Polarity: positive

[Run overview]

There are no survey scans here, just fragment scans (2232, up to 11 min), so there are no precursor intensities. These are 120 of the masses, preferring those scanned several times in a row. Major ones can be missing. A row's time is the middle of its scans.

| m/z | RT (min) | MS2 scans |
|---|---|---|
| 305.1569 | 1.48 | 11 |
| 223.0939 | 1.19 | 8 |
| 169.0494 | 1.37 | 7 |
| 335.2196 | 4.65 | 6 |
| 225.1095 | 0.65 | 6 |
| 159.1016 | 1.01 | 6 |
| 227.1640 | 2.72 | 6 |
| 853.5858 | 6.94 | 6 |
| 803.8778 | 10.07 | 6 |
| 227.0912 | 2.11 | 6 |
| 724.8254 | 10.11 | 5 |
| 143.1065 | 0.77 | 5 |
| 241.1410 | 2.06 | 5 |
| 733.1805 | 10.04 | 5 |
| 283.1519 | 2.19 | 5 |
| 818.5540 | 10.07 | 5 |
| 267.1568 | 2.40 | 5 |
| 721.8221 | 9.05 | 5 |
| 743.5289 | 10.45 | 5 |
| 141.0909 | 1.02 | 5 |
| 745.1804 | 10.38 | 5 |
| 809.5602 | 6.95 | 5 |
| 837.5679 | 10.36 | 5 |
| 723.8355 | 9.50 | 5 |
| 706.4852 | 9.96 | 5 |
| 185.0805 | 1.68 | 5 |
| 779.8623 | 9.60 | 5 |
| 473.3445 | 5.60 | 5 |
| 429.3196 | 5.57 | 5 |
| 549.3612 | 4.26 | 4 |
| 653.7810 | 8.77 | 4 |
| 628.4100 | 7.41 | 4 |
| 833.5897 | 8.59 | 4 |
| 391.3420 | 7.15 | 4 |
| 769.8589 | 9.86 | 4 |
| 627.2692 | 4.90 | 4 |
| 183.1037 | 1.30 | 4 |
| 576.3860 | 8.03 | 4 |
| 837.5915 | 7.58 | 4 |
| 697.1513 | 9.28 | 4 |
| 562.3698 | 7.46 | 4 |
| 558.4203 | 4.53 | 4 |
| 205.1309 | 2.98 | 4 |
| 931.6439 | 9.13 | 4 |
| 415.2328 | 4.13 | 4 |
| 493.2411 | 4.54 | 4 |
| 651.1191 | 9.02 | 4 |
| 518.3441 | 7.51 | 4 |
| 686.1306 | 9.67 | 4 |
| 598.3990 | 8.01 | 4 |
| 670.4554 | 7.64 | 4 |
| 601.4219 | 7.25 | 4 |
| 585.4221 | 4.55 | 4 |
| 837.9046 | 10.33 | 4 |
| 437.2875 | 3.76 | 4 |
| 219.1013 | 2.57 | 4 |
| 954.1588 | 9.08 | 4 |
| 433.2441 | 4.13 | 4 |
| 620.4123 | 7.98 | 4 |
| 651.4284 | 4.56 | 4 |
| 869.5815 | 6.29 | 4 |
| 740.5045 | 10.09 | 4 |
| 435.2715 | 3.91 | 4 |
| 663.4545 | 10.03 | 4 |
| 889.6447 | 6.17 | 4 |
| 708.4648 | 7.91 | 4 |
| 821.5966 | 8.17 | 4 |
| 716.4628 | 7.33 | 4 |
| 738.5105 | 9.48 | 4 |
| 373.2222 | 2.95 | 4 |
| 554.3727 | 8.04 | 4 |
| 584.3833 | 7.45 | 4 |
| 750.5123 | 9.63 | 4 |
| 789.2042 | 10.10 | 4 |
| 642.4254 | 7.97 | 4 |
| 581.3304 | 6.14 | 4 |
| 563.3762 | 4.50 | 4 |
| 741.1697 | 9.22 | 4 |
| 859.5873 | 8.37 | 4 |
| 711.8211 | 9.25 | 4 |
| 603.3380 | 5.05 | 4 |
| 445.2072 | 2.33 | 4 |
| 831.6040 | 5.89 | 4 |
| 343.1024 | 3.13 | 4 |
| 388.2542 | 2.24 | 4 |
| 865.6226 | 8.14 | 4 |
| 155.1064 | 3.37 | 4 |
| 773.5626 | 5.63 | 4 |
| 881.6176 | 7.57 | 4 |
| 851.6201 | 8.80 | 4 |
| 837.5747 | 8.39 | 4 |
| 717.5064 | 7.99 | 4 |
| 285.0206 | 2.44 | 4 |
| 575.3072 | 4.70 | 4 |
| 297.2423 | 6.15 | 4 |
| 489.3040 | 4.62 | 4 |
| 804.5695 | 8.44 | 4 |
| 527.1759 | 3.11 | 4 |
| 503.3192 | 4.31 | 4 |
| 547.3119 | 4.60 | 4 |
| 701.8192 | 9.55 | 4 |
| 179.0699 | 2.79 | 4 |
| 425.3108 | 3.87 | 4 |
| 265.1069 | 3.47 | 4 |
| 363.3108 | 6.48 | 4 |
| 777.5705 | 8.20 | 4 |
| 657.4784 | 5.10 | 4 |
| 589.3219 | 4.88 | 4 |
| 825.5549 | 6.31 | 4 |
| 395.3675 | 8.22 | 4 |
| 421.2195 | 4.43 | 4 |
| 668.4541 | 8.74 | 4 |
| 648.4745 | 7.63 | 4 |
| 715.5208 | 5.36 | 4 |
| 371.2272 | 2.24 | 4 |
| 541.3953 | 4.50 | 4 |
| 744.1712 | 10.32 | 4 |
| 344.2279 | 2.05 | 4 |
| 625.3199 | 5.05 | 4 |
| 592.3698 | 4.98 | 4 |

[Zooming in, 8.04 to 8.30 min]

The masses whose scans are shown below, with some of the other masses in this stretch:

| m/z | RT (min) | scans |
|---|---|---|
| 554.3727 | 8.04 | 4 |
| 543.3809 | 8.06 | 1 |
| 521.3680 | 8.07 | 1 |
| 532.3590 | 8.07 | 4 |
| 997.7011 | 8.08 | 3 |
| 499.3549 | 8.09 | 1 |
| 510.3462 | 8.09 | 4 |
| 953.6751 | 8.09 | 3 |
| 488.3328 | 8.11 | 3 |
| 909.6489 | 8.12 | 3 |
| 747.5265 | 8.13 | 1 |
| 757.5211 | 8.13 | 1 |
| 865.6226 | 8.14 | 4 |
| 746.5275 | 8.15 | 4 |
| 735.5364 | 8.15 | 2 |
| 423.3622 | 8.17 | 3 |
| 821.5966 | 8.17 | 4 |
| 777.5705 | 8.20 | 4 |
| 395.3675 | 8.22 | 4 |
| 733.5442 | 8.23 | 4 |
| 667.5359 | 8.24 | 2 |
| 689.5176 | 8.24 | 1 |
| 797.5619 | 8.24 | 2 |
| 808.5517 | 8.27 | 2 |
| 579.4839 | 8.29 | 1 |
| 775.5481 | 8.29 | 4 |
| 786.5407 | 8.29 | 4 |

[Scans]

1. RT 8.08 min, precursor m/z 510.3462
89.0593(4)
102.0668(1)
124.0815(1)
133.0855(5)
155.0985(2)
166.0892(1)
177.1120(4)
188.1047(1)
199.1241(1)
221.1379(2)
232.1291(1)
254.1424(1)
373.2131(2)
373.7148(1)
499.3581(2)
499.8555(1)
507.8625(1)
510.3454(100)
Ion formula probably C25H54NO5P2+. A better scan would help confirm this.

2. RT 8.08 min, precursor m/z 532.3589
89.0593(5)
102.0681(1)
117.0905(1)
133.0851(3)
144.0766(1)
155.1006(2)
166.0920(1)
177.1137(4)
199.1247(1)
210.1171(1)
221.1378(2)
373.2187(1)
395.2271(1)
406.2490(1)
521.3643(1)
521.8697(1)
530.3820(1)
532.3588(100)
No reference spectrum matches. No formula scored well. Fragments with one fitting formula: 144.0766 C5H10N3O2+, 89.0593 C4H9O2+. Possible markers: 89.0593 (polyethylene glycol unit).

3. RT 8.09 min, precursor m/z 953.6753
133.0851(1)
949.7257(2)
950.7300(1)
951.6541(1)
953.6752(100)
Ion formula probably C48H98NaO16+. This ion alone may not settle the call.

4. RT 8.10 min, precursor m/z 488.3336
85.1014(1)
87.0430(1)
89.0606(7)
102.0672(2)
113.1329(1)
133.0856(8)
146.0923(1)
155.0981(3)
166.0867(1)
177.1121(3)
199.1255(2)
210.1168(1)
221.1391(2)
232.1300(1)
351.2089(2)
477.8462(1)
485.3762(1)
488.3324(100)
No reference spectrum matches. No formula scored well. Fragments with one fitting formula: 166.0867 C9H12NO2+, 146.0923 C5H12N3O2+, 133.0856 C6H13O3+, 113.1329 C8H17+, 85.1014 C6H13+. Possible markers: 133.0856 (polyethylene glycol unit).

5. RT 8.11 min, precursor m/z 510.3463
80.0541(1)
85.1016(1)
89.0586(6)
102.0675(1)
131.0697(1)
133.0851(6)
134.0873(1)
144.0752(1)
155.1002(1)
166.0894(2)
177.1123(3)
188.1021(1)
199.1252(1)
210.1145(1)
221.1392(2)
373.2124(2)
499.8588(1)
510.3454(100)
Ion formula probably C25H54NO5P2+. A better scan would help confirm this.

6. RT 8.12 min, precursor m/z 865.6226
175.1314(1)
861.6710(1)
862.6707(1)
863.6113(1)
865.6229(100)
Ion formula probably C44H90NaO14+. This ion alone may not settle the call.

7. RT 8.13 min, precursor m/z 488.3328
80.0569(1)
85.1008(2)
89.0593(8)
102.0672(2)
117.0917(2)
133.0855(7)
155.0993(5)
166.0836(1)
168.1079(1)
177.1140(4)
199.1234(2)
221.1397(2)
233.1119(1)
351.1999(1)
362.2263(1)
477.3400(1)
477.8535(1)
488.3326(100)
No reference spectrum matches. No formula scored well. Fragments with one fitting formula: 89.0593 C4H9O2+, 85.1008 C6H13+. Possible markers: 89.0593 (polyethylene glycol unit).

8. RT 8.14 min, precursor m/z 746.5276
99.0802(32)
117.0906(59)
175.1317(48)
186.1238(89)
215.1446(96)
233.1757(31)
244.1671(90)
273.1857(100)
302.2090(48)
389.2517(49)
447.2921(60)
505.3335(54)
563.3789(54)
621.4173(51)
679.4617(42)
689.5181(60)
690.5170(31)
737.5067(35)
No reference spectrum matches. No formula scored well. Fragments with one fitting formula: 117.0906 C6H13O2+, 99.0802 C6H11O+.

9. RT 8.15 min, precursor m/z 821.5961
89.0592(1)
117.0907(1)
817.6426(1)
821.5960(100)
Ion formula probably C42H86NaO13+. This ion alone may not settle the call.

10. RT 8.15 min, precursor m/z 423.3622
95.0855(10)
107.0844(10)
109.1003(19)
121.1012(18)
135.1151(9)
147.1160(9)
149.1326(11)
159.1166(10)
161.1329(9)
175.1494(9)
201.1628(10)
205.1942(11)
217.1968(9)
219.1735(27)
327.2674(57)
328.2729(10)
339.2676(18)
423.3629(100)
Likely formula C30H46O ([M+H]+, ion C30H47O+).

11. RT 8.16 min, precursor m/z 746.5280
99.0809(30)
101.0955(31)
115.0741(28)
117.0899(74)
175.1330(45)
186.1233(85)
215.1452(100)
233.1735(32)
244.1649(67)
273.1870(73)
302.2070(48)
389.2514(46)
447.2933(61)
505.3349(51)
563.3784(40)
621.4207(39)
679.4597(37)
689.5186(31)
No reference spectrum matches. No formula scored well. Fragments with one fitting formula: 99.0809 C6H11O+.

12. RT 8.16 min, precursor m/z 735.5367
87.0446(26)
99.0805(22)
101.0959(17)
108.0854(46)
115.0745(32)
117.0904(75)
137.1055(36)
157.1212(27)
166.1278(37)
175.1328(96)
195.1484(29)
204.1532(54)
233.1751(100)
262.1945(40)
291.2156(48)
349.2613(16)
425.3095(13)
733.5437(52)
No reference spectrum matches. No formula scored well. Fragments with one fitting formula: 101.0959 C6H13O+, 99.0805 C6H11O+, 87.0446 C4H7O2+.

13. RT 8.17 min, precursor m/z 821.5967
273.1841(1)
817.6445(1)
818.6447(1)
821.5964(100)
Ion formula probably C42H86NaO13+. This ion alone may not settle the call.

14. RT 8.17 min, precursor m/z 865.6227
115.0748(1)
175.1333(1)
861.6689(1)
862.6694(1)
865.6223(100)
Ion formula probably C44H90NaO14+. This ion alone may not settle the call.

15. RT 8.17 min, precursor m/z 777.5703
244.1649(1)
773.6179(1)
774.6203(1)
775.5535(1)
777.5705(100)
Ion formula probably C40H82NaO12+. This ion alone may not settle the call.

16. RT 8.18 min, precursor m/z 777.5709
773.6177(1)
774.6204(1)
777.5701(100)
Ion formula probably C40H82NaO12+. This ion alone may not settle the call.

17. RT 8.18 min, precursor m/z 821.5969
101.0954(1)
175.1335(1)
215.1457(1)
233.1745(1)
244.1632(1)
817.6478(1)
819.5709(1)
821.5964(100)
Ion formula probably C42H86NaO13+. This ion alone may not settle the call.

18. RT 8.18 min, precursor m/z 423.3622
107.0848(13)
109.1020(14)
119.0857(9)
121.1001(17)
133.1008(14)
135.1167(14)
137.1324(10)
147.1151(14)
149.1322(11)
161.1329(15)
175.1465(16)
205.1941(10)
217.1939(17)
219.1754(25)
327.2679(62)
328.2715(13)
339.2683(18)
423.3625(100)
Likely formula C30H46O ([M+H]+, ion C30H47O+).

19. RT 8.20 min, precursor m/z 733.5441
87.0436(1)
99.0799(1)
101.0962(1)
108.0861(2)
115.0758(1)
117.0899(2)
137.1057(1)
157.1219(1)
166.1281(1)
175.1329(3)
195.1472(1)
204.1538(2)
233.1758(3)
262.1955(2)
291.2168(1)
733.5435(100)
Likely formula C38H78O11 ([M+Na]+, ion C38H78NaO11+). Class: Organooxygen compounds. This ion alone may not settle the call.

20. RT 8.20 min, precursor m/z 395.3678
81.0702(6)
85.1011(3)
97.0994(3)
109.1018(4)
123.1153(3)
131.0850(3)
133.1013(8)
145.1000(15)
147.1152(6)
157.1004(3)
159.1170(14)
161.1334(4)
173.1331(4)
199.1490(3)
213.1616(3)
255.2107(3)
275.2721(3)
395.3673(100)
The ion is C29H47+. A better scan would help confirm this.

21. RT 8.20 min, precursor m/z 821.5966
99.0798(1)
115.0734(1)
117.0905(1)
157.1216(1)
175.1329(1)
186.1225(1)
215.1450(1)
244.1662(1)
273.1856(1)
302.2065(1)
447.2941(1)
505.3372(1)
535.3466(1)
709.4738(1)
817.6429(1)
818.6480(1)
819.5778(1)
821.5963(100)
Ion formula probably C42H86NaO13+. This ion alone may not settle the call.

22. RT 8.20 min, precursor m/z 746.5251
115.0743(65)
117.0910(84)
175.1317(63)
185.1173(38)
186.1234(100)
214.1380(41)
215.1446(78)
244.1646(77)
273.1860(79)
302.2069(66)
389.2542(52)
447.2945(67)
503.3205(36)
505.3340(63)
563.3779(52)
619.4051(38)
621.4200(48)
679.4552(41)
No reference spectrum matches. No formula scored well. Fragments with one fitting formula: 117.0910 C6H13O2+.

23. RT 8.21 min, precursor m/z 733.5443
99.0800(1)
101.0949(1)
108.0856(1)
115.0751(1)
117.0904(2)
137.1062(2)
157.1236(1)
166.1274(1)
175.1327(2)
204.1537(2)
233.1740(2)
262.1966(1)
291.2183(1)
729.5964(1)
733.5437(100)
Likely formula C38H78O11 ([M+Na]+, ion C38H78NaO11+). Class: Organooxygen compounds. This ion alone may not settle the call.

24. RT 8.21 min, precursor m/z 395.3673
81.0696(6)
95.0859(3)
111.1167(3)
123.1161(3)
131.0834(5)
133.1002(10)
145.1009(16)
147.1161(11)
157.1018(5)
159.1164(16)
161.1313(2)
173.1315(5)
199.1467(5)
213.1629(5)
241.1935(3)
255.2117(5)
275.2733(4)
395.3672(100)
Fragment formulas: 159.1164 C12H15+, 145.1009 C11H13+. Ion formula probably C29H47+. Class: Steroids and steroid derivatives.
Candidates, with the chance of each: Ikshusterol, CCC(CCC(C)C1CCC2C3C(O)C=C4CC(O)CCC4(C)C3CCC12C)C(C)C as [M+H-2H2O]+: 0.19; Stigmast-4-ene-3,6-diol, CCC(CCC(C)C1CCC2C3CC(O)C4=CC(O)CCC4(C)C3CCC12C)C(C)C as [M+H-2H2O]+: 0.04; CCC(CCC(C)C1CCC2C3C=CC4=CC=CCC4(C)C3CCC12C)C(C)C as [M+H]+: 0.04; none of these: 0.73

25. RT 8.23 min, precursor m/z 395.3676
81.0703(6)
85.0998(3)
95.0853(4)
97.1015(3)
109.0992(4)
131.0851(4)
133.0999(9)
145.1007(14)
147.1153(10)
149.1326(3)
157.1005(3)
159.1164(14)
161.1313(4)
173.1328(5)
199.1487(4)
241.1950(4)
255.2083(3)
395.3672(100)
Ion formula probably C29H47+. Class: Steroids and steroid derivatives.
Candidates, with the chance of each: Ikshusterol, CCC(CCC(C)C1CCC2C3C(O)C=C4CC(O)CCC4(C)C3CCC12C)C(C)C as [M+H-2H2O]+: 0.19; Stigmast-4-ene-3,6-diol, CCC(CCC(C)C1CCC2C3CC(O)C4=CC(O)CCC4(C)C3CCC12C)C(C)C as [M+H-2H2O]+: 0.04; CCC(CCC(C)C1CCC2C3C=CC4=CC=CCC4(C)C3CCC12C)C(C)C as [M+H]+: 0.04; none of these: 0.73

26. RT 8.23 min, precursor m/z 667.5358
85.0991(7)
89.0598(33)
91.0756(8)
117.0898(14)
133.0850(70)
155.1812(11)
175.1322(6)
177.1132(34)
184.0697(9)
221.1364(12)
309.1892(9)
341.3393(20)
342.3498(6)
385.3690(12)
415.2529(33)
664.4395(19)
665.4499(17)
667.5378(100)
Assigned ions: 415.2529 C18H39O10+, 341.3393 C22H45O2+, 309.1892 C14H29O7+, 175.1322 C9H19O3+, 91.0756 C4H11O2+. Tentatively CCCCCCCCCCCCCCCCCCOCCOCCOCCOCCOCCOCCOCCOCCOCCO or a related isomer (C36H74O10, [M+H]+). Class: Organooxygen compounds.
Candidates for C36H74O10 [M+H]+, with the chance of each: CCCCCCCCCCCCCCCCCCOCCOCCOCCOCCOCCOCCOCCOCCOCCO: 0.38; none of these: 0.62

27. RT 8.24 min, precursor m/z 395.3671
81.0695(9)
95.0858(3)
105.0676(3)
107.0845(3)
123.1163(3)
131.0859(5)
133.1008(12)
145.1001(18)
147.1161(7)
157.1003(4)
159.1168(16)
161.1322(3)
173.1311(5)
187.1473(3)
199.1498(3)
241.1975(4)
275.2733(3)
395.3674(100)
Peaks explained: 159.1168 C12H15+, 145.1001 C11H13+, 133.1008 C10H13+. Ion formula probably C29H47+. Class: Steroids and steroid derivatives.
Candidates, with the chance of each: Ikshusterol, CCC(CCC(C)C1CCC2C3C(O)C=C4CC(O)CCC4(C)C3CCC12C)C(C)C as [M+H-2H2O]+: 0.19; Stigmast-4-ene-3,6-diol, CCC(CCC(C)C1CCC2C3CC(O)C4=CC(O)CCC4(C)C3CCC12C)C(C)C as [M+H-2H2O]+: 0.04; CCC(CCC(C)C1CCC2C3C=CC4=CC=CCC4(C)C3CCC12C)C(C)C as [M+H]+: 0.04; none of these: 0.73

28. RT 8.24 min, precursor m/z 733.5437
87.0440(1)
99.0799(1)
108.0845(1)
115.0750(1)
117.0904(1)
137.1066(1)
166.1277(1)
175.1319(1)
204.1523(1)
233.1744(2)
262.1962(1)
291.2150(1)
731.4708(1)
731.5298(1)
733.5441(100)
Tentatively CCCCCCCCCCCCCCCCCCOCCOCCOCCOCCOCCOCCOCCOCCOCCOCCO or a related isomer (C38H78O11, [M+Na]+). Class: Organooxygen compounds. This ion alone may not settle the call.

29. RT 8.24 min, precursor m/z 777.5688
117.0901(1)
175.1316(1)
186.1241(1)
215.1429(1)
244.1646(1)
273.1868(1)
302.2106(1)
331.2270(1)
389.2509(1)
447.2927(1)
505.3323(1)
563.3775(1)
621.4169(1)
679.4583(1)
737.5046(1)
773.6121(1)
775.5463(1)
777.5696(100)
Ion formula probably C40H82NaO12+. This ion alone may not settle the call.

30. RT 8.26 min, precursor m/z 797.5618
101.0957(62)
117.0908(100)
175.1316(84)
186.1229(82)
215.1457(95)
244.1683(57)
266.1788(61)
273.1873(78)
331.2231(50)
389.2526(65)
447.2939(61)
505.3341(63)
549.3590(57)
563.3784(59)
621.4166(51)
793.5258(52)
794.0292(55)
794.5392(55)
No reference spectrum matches. No formula scored well. Fragments with one fitting formula: 117.0908 C6H13O2+, 101.0957 C6H13O+.

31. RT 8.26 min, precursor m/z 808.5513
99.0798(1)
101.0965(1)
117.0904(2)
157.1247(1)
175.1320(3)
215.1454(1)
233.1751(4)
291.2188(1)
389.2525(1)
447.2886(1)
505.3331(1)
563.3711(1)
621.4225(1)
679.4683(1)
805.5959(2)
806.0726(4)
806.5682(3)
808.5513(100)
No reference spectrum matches. No formula scored well. Fragments with one fitting formula: 101.0965 C6H13O+.

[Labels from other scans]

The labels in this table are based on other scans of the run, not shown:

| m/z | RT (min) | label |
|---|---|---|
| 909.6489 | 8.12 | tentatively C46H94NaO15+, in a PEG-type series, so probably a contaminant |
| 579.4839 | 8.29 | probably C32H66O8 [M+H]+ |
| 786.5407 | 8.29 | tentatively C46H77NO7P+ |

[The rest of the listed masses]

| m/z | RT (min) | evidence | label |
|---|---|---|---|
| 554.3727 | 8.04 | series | likely a PEG-type polymer or detergent, one of a series with steps of C2H4O |
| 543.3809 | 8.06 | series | likely a PEG-type polymer or detergent, one of a series with steps of C2H4O |
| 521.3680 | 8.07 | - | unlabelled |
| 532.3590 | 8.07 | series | likely a PEG-type polymer or detergent, one of a series with steps of C2H4O |
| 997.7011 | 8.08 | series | likely a PEG-type polymer or detergent, one of a series with steps of C2H4O |
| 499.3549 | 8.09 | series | likely a PEG-type polymer or detergent, one of a series with steps of C2H4O |
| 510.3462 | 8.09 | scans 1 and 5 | tentatively C25H54NO5P2+, in a PEG-type series, so probably a contaminant |
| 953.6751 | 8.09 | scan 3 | tentatively C48H98NaO16+, in a PEG-type series, so probably a contaminant |
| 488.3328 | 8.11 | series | likely a PEG-type polymer or detergent, one of a series with steps of C2H4O |
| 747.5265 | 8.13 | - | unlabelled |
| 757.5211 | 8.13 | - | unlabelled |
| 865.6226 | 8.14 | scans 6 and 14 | tentatively C44H90NaO14+, in a PEG-type series, so probably a contaminant |
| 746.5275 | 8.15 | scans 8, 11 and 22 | unlabelled |
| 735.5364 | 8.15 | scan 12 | unlabelled |
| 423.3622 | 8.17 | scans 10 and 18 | probably C30H46O [M+H]+ |
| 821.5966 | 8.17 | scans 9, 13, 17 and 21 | tentatively C42H86NaO13+, in a PEG-type series, so probably a contaminant |
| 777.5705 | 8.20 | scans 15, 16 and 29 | tentatively C40H82NaO12+, in a PEG-type series, so probably a contaminant |
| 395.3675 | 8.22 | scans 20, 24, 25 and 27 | probably C29H47+ |
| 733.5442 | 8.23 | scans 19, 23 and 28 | tentatively CCCCCCCCCCCCCCCCCCOCCOCCOCCOCCOCCOCCOCCOCCOCCOCCO or an isomer, C38H78O11 [M+Na]+, usually a lab contaminant |
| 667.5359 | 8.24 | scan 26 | tentatively CCCCCCCCCCCCCCCCCCOCCOCCOCCOCCOCCOCCOCCOCCOCCO or an isomer, C36H74O10 [M+H]+, usually a lab contaminant |
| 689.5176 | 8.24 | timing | probably [M+Na]+ of the molecule that gives 667.5359 (C36H74O10), usually a lab contaminant |
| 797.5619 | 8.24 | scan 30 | unlabelled |
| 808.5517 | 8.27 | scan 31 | unlabelled |
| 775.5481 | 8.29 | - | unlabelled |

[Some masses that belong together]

- At 8.24 min, 2 masses probably come from one molecule, tentatively CCCCCCCCCCCCCCCCCCOCCOCCOCCOCCOCCOCCOCCOCCOCCO or an isomer (C36H74O10), usually a lab contaminant: 667.5359 [M+H]+ and 689.5176 [M+Na]+.